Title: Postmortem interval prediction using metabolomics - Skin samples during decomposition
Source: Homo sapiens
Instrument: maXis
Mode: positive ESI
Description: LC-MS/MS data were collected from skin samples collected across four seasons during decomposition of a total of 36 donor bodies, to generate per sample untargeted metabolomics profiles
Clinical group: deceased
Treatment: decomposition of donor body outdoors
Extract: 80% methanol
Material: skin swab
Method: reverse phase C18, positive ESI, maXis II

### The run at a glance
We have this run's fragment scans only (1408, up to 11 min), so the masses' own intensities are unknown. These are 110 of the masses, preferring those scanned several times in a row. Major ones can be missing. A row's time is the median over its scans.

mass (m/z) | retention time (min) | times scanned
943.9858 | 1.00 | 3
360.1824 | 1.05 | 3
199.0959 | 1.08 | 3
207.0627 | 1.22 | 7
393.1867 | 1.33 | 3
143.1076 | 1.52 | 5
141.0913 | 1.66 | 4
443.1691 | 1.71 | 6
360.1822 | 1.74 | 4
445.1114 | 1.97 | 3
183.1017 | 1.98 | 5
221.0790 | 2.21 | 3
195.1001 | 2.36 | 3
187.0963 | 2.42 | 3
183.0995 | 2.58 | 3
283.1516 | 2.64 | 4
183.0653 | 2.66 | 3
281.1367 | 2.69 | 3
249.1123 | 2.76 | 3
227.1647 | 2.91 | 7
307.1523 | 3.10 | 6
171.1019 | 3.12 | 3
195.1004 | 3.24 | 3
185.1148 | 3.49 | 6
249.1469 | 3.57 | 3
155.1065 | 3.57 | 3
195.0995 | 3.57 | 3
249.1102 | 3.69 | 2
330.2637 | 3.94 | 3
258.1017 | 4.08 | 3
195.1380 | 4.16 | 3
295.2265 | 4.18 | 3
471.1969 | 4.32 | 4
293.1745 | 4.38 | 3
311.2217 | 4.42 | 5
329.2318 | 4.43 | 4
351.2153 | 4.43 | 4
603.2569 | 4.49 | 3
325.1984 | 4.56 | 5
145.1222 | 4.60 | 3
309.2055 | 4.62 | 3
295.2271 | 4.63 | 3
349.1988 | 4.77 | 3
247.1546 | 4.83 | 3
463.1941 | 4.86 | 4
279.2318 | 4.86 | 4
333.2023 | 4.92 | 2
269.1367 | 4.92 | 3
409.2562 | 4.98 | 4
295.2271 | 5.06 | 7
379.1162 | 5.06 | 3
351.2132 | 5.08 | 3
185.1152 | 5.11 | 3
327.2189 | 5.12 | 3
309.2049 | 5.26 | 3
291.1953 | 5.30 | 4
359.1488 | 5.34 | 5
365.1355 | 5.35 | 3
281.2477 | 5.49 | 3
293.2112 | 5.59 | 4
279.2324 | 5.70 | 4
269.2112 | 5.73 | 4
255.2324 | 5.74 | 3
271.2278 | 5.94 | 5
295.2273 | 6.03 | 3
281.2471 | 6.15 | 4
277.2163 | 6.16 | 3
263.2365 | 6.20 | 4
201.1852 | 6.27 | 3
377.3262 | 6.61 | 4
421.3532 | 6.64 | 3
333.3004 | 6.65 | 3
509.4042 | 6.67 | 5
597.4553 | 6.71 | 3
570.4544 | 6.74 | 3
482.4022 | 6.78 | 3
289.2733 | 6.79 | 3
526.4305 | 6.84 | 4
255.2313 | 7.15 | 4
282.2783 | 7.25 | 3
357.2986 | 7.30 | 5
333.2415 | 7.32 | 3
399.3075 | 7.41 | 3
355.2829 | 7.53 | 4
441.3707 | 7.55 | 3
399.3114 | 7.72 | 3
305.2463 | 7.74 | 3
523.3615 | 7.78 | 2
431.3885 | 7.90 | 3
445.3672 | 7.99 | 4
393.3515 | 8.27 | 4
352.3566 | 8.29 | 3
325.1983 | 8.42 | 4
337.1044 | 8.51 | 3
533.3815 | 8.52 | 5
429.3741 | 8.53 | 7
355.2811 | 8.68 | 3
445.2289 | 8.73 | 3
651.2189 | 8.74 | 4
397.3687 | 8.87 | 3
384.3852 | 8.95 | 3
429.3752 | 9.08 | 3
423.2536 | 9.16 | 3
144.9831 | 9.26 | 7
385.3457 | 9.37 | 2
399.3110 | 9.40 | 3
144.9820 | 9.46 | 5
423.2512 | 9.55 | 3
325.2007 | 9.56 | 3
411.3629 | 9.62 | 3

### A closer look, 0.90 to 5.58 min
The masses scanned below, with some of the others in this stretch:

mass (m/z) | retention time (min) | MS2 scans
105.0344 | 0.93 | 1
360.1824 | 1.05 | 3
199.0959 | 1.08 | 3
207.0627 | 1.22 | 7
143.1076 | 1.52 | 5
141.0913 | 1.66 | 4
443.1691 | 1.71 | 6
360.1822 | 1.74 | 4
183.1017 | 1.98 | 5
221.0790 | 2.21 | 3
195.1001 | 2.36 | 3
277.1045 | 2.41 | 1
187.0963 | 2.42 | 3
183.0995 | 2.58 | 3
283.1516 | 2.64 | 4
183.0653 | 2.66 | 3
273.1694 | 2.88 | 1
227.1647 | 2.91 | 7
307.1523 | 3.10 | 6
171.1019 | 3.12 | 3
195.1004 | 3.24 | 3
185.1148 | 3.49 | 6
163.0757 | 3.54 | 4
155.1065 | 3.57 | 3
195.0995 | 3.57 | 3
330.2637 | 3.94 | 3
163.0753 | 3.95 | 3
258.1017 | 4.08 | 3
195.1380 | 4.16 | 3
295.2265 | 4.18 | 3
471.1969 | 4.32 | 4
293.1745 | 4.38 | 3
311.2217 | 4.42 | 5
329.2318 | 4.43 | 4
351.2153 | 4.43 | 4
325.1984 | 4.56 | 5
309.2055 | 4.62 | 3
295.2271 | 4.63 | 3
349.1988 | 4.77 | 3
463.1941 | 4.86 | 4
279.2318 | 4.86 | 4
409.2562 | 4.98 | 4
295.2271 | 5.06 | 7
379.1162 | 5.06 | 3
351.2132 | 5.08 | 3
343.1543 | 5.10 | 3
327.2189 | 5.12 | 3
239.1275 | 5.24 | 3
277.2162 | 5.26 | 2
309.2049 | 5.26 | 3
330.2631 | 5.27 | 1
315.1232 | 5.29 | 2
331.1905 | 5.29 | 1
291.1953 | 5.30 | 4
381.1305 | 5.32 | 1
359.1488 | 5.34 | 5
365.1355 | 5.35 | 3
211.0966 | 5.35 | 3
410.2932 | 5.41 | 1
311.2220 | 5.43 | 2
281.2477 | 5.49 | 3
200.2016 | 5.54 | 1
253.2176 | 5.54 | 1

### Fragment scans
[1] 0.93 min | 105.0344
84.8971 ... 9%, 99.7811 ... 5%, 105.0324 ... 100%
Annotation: Ion formula probably C7H5O+. May be an in-source fragment.

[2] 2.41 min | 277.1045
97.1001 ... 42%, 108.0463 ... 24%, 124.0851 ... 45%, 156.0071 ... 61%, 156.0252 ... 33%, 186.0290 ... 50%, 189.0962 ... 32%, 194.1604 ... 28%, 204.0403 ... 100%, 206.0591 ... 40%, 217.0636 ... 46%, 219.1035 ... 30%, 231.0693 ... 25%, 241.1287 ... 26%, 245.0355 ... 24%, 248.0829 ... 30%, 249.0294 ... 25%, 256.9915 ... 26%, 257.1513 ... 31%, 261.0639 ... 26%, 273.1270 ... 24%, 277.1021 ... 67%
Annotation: Losses from the precursor: HCl to 241.1287. Small ions: 97.1001 C7H13+.

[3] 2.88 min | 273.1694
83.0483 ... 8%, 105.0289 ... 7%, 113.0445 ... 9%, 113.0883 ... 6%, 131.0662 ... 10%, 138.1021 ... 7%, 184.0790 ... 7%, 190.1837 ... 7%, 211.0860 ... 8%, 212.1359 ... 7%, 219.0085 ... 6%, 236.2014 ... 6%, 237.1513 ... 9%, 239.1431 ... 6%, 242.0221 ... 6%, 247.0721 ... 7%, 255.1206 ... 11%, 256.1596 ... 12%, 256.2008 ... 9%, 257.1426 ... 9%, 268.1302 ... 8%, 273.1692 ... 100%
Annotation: Losses from the precursor: 2 H2O to 237.1513.

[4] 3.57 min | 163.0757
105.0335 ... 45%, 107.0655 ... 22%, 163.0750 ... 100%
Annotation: Ion formula C10H11O2+; adduct and structure open. Confidence 0.99.
Candidates, with the chance of each: Benzoylacetone, CC(=O)CC(=O)c1ccccc1 as [M+H]+ 0.08 | Allyl benzoate, C=CCOC(=O)c1ccccc1 as [M+H]+ 0.08 | 3-hydroxypropyl benzoate, O=C(OCCCO)c1ccccc1 as [M+H-H2O]+ 0.04 | none of these 0.80
Assigned peaks: 105.0335: C7H5O+ | 163.0750: C10H11O2+ precursor

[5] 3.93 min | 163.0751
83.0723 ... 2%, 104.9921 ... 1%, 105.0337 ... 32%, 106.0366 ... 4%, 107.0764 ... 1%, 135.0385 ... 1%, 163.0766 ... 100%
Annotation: Ion formula C10H11O2+; adduct and structure open. May be an in-source fragment. Confidence 0.92.
Assigned peaks: 105.0337: C7H5O+ | 163.0766: C10H11O2+ precursor

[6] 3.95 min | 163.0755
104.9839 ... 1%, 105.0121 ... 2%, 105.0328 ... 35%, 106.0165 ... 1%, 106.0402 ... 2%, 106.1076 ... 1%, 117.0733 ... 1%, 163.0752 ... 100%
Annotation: Ion formula C10H11O2+; adduct and structure open. May be an in-source fragment. Confidence 1.00.
Assigned peaks: 105.0328: C7H5O+ | 163.0752: C10H11O2+ precursor

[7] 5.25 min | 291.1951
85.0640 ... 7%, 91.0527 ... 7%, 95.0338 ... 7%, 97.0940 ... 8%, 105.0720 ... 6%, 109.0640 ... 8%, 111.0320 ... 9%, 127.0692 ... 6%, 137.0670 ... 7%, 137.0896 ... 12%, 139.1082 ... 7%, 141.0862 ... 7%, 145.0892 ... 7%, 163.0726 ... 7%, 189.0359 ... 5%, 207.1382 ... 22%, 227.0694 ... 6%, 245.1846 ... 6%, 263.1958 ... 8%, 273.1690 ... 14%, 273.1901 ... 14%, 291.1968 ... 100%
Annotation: Ion formula probably C18H27O3+. This scan alone may not settle the call.

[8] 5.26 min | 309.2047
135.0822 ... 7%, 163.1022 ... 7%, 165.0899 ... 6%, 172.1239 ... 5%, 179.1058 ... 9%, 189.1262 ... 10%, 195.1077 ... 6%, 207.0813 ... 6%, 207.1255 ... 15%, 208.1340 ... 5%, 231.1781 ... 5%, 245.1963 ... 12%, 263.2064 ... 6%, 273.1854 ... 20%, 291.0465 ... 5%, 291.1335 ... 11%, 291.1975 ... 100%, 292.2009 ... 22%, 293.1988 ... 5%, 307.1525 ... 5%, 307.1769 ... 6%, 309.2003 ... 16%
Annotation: Ion formula probably C18H29O4+. Confidence 0.83.
Assigned peaks: 135.0822: C9H11O+ | 165.0899: C10H13O2+ | 179.1058: C11H15O2+ | 189.1262: C13H17O+ | 273.1854: C18H25O2+ | 291.1975: C18H27O3+

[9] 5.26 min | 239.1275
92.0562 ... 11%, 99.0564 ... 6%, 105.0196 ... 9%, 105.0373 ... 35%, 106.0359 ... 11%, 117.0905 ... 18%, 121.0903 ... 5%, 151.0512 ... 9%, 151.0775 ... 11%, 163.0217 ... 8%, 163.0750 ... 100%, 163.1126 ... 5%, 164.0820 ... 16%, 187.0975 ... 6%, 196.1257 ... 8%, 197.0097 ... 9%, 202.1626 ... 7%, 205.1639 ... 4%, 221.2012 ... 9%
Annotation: Ion C13H19O4+, likely [M+H]+ of C13H18O4; structure open. Confidence 0.93. Class: Benzene and substituted derivatives. This scan alone may not settle the call.
Candidates for C13H18O4 [M+H]+, with the chance of each: 1-(2-hydroxypropoxy)propan-2-yl benzoate, CC(O)COCC(C)OC(=O)c1ccccc1 0.17 | 1-(1-hydroxypropan-2-yloxy)propan-2-yl benzoate, CC(CO)OCC(C)OC(=O)c1ccccc1 0.08 | 2-(2-hydroxypropoxy)propyl benzoate, CC(O)COC(C)COC(=O)c1ccccc1 0.08 | 3-(3-hydroxypropoxy)propyl benzoate, O=C(OCCCOCCCO)c1ccccc1 0.05 | 2-(1-hydroxypropan-2-yloxy)propyl benzoate, CC(CO)OC(C)COC(=O)c1ccccc1 0.04 | none of these 0.58
Assigned peaks: 105.0196: C3H5O4+ | 117.0905: C6H13O2+ | 163.0750: C10H11O2+ | 163.1126: C11H15O+ | 187.0975: C9H15O4+

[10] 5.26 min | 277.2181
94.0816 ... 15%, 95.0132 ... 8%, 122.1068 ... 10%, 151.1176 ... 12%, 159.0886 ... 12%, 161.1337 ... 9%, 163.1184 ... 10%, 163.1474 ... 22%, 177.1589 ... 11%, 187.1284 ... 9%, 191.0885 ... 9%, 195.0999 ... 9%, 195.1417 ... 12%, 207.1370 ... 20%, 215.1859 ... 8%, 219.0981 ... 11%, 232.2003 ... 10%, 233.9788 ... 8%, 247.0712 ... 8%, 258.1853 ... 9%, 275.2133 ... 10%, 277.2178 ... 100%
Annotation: Ion formula C18H29O2+; adduct and structure open. This scan alone may not settle the call.

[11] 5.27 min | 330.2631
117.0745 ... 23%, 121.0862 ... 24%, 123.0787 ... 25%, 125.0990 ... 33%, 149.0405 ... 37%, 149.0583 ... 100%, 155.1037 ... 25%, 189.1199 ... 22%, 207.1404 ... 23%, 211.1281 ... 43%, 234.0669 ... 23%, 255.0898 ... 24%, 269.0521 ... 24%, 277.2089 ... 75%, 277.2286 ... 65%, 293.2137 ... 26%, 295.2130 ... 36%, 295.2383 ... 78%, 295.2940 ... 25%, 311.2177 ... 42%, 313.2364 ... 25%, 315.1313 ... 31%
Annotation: Ion formula probably C18H36NO4+. Much of the strong signal is not assigned to this ion.

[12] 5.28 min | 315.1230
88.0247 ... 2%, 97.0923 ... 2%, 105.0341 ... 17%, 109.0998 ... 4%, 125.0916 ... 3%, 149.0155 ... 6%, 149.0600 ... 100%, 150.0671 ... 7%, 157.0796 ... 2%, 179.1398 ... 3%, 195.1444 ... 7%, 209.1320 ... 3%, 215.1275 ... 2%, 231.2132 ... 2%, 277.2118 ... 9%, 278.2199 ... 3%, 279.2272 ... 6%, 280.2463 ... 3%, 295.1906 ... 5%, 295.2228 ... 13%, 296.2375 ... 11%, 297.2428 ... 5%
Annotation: Tentatively Diethylene glycol dibenzoate, O=C(OCCOCCOC(=O)c1ccccc1)c1ccccc1 or a related isomer (C18H18O5, [M+H]+). Confidence 0.58.
Candidates for C18H18O5 [M+H]+, with the chance of each: Diethylene glycol dibenzoate, O=C(OCCOCCOC(=O)c1ccccc1)c1ccccc1 0.43 | none of these 0.57
Assigned peaks: 105.0341: C7H5O+ | 149.0600: C9H9O2+

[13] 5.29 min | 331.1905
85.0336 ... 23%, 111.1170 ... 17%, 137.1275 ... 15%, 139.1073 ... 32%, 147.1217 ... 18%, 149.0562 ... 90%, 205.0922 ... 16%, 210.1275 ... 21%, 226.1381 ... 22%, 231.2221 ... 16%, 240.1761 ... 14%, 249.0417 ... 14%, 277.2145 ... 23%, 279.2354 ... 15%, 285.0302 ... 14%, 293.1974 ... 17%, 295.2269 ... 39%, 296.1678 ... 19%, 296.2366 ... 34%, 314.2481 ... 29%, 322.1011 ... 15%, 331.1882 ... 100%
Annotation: Ion formula probably C20H27O4+. This scan alone may not settle the call. Much of the strong signal is not assigned to this ion.

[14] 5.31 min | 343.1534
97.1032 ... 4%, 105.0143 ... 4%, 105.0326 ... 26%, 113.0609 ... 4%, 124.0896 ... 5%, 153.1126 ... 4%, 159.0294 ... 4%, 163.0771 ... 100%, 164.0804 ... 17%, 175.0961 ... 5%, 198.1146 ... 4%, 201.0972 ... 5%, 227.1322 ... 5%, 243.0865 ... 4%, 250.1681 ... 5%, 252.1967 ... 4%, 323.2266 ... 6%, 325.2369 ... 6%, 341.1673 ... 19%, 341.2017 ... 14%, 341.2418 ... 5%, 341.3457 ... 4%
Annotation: Tentatively Di(propylene glycol) dibenzoate, CC(COCC(C)OC(=O)c1ccccc1)OC(=O)c1ccccc1 (C20H22O5, [M+H]+). Confidence 0.52.
Candidates for C20H22O5 [M+H]+, with the chance of each: Di(propylene glycol) dibenzoate, CC(COCC(C)OC(=O)c1ccccc1)OC(=O)c1ccccc1 0.52 | 2-(2-benzoyloxypropoxy)propyl benzoate, CC(COC(=O)c1ccccc1)OCC(C)OC(=O)c1ccccc1 0.12 | 3-(3-benzoyloxypropoxy)propyl benzoate, O=C(OCCCOCCCOC(=O)c1ccccc1)c1ccccc1 0.06 | none of these 0.30
Assigned peaks: 105.0326: C7H5O+ | 113.0609: C6H9O2+ | 159.0294: C6H7O5+ | 163.0771: C10H11O2+ | 175.0961: C8H15O4+

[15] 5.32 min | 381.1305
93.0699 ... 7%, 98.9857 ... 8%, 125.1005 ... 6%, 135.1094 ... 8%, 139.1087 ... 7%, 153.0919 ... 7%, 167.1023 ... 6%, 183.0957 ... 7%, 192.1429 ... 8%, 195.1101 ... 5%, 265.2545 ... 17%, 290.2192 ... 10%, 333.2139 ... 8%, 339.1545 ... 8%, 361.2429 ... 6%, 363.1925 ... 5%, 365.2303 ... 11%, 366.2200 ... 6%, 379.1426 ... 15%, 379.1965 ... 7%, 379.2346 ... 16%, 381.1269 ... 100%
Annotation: Ion formula probably C20H22NaO6+. This ion alone may not settle the call.

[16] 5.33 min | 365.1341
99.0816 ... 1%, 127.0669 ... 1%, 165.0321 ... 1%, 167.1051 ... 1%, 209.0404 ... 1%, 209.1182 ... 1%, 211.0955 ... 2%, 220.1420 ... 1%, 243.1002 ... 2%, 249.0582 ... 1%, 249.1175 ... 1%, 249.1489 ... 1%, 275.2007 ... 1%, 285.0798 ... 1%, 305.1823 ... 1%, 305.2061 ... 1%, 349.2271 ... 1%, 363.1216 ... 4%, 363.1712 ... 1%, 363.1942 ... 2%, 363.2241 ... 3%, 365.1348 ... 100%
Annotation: Ion formula probably C20H22NaO5+. This ion alone may not settle the call.

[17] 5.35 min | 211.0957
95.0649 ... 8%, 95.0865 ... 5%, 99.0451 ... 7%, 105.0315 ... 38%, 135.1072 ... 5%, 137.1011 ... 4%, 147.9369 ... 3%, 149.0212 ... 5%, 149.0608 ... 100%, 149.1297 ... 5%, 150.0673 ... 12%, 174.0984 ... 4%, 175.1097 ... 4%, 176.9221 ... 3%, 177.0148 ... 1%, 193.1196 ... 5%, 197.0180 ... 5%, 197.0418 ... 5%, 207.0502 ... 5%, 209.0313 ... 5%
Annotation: [M+H]+ of C11H14O4, probably 2-(2-Hydroxyethoxy)ethyl benzoate, O=C(OCCOCCO)c1ccccc1. Confidence 0.77. Class: Benzene and substituted derivatives. This scan alone may not settle the call.
Candidates for C11H14O4 [M+H]+, with the chance of each: 2-(2-Hydroxyethoxy)ethyl benzoate, O=C(OCCOCCO)c1ccccc1 0.77 | none of these 0.23
Assigned peaks: 95.0865: C7H11+ | 99.0451: C5H7O2+ | 149.0608: C9H9O2+

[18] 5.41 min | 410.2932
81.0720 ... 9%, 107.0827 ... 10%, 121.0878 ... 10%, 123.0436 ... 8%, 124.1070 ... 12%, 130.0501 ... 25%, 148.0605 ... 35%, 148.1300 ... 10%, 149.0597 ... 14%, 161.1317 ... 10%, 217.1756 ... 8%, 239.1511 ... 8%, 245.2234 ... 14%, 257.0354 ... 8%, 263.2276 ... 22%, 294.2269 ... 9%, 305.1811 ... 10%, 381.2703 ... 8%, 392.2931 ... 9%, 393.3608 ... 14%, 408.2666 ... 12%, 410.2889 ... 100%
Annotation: Ion formula C23H40NO5+; adduct and structure open. This scan alone may not settle the call.

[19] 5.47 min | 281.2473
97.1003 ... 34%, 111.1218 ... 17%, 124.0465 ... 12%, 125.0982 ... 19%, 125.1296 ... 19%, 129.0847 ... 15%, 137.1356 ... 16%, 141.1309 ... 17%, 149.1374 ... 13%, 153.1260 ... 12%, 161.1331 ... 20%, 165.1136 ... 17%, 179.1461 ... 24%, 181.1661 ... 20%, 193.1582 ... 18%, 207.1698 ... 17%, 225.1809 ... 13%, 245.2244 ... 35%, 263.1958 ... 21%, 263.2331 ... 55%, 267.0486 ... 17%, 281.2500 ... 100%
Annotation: Ion formula C18H33O2+; adduct and structure open. Much of the strong signal is not assigned to this ion.

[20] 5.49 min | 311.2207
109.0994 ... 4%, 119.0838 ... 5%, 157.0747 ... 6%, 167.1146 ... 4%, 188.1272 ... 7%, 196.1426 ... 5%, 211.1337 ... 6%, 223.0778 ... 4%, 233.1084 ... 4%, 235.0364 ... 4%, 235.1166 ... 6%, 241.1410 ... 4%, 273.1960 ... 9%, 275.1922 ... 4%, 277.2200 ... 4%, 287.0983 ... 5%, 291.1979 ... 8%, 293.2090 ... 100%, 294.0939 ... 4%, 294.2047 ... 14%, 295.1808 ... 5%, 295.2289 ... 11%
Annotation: Tentatively the lipid FA 18:3;O2 (C18H30O4, [M+H]+). Confidence 0.58.
Assigned peaks: 119.0838: C9H11+ | 211.1337: C12H19O3+ | 241.1410: C13H21O4+ | 293.2090: C18H29O3+

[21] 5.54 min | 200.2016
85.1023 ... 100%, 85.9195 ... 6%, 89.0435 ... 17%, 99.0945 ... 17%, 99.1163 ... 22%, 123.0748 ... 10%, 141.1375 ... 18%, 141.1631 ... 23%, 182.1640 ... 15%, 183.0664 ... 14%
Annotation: Ion formula C12H26NO+; adduct and structure open. This scan alone may not settle the call. Confidence 0.97.
Assigned peaks: 85.1023: C6H13+ | 99.1163: C7H15+ | 141.1631: C10H21+

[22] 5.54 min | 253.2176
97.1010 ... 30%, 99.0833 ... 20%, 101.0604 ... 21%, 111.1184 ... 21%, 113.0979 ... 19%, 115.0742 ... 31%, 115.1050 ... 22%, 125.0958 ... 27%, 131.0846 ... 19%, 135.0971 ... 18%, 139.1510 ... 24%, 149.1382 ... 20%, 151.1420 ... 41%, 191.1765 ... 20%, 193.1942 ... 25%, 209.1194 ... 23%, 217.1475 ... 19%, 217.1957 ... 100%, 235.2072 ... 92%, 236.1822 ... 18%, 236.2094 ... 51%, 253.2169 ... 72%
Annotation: Ion formula probably C16H29O2+.

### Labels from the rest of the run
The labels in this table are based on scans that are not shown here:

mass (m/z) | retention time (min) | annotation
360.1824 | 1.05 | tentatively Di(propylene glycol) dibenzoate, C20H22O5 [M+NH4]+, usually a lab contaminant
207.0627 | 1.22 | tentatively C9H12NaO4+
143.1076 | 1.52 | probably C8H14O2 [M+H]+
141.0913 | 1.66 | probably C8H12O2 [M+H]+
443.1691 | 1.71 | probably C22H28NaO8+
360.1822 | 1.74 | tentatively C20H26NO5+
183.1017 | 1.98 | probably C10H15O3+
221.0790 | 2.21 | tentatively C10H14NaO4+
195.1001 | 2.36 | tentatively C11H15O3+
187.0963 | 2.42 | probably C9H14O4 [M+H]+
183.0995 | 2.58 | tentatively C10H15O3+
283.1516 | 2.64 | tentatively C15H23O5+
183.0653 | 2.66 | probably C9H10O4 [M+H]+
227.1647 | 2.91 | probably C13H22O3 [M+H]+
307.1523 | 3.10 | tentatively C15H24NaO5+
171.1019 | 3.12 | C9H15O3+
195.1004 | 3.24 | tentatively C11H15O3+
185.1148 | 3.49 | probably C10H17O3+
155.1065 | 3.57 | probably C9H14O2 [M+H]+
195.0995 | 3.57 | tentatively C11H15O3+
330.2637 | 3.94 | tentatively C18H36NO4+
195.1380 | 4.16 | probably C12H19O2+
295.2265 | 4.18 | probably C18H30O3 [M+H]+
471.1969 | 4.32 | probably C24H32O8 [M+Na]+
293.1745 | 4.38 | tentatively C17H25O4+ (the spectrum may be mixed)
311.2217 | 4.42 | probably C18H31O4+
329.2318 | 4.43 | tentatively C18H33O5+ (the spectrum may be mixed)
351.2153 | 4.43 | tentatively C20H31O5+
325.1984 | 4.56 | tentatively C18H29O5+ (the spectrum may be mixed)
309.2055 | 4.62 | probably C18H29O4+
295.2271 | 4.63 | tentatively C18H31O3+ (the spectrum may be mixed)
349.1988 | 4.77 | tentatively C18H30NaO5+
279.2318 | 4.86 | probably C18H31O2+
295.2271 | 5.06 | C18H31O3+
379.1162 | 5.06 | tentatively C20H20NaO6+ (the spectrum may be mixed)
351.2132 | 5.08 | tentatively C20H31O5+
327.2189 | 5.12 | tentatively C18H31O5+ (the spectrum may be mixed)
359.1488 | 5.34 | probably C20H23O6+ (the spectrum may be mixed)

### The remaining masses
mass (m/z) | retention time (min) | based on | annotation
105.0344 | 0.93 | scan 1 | tentatively C7H5O+
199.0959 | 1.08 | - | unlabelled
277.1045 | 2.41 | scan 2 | unlabelled
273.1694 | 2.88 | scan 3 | unlabelled
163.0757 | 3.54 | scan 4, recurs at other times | C10H11O2+ (perhaps background, or a peak's tail)
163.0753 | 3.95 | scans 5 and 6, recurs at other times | C10H11O2+ (perhaps background, or a peak's tail)
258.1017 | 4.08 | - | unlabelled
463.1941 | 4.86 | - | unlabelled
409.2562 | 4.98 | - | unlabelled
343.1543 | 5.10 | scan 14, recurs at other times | tentatively Di(propylene glycol) dibenzoate, C20H22O5 [M+H]+, usually a lab contaminant (perhaps background, or a peak's tail)
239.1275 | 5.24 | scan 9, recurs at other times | probably C13H18O4 [M+H]+ (perhaps background, or a peak's tail)
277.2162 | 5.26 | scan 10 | probably C18H29O2+
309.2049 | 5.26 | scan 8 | tentatively C18H29O4+
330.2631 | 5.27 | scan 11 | tentatively C18H36NO4+ (the spectrum may be mixed)
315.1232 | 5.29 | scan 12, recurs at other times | tentatively Diethylene glycol dibenzoate or an isomer, C18H18O5 [M+H]+, usually a lab contaminant (perhaps background, or a peak's tail)
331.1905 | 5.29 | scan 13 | tentatively C20H27O4+ (the spectrum may be mixed)
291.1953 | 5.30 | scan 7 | tentatively C18H27O3+
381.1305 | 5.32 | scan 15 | tentatively C20H22NaO6+
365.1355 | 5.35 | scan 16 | tentatively C20H22NaO5+
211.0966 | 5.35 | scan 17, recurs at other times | likely 2-(2-Hydroxyethoxy)ethyl benzoate, C11H14O4 [M+H]+, usually a lab contaminant (perhaps background, or a peak's tail)
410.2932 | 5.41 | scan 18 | probably C23H40NO5+
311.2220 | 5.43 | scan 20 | tentatively FA 18:3;O2, C18H30O4 [M+H]+
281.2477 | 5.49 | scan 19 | probably C18H33O2+ (the spectrum may be mixed)
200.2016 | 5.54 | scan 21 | probably C12H26NO+
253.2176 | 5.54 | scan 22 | tentatively C16H29O2+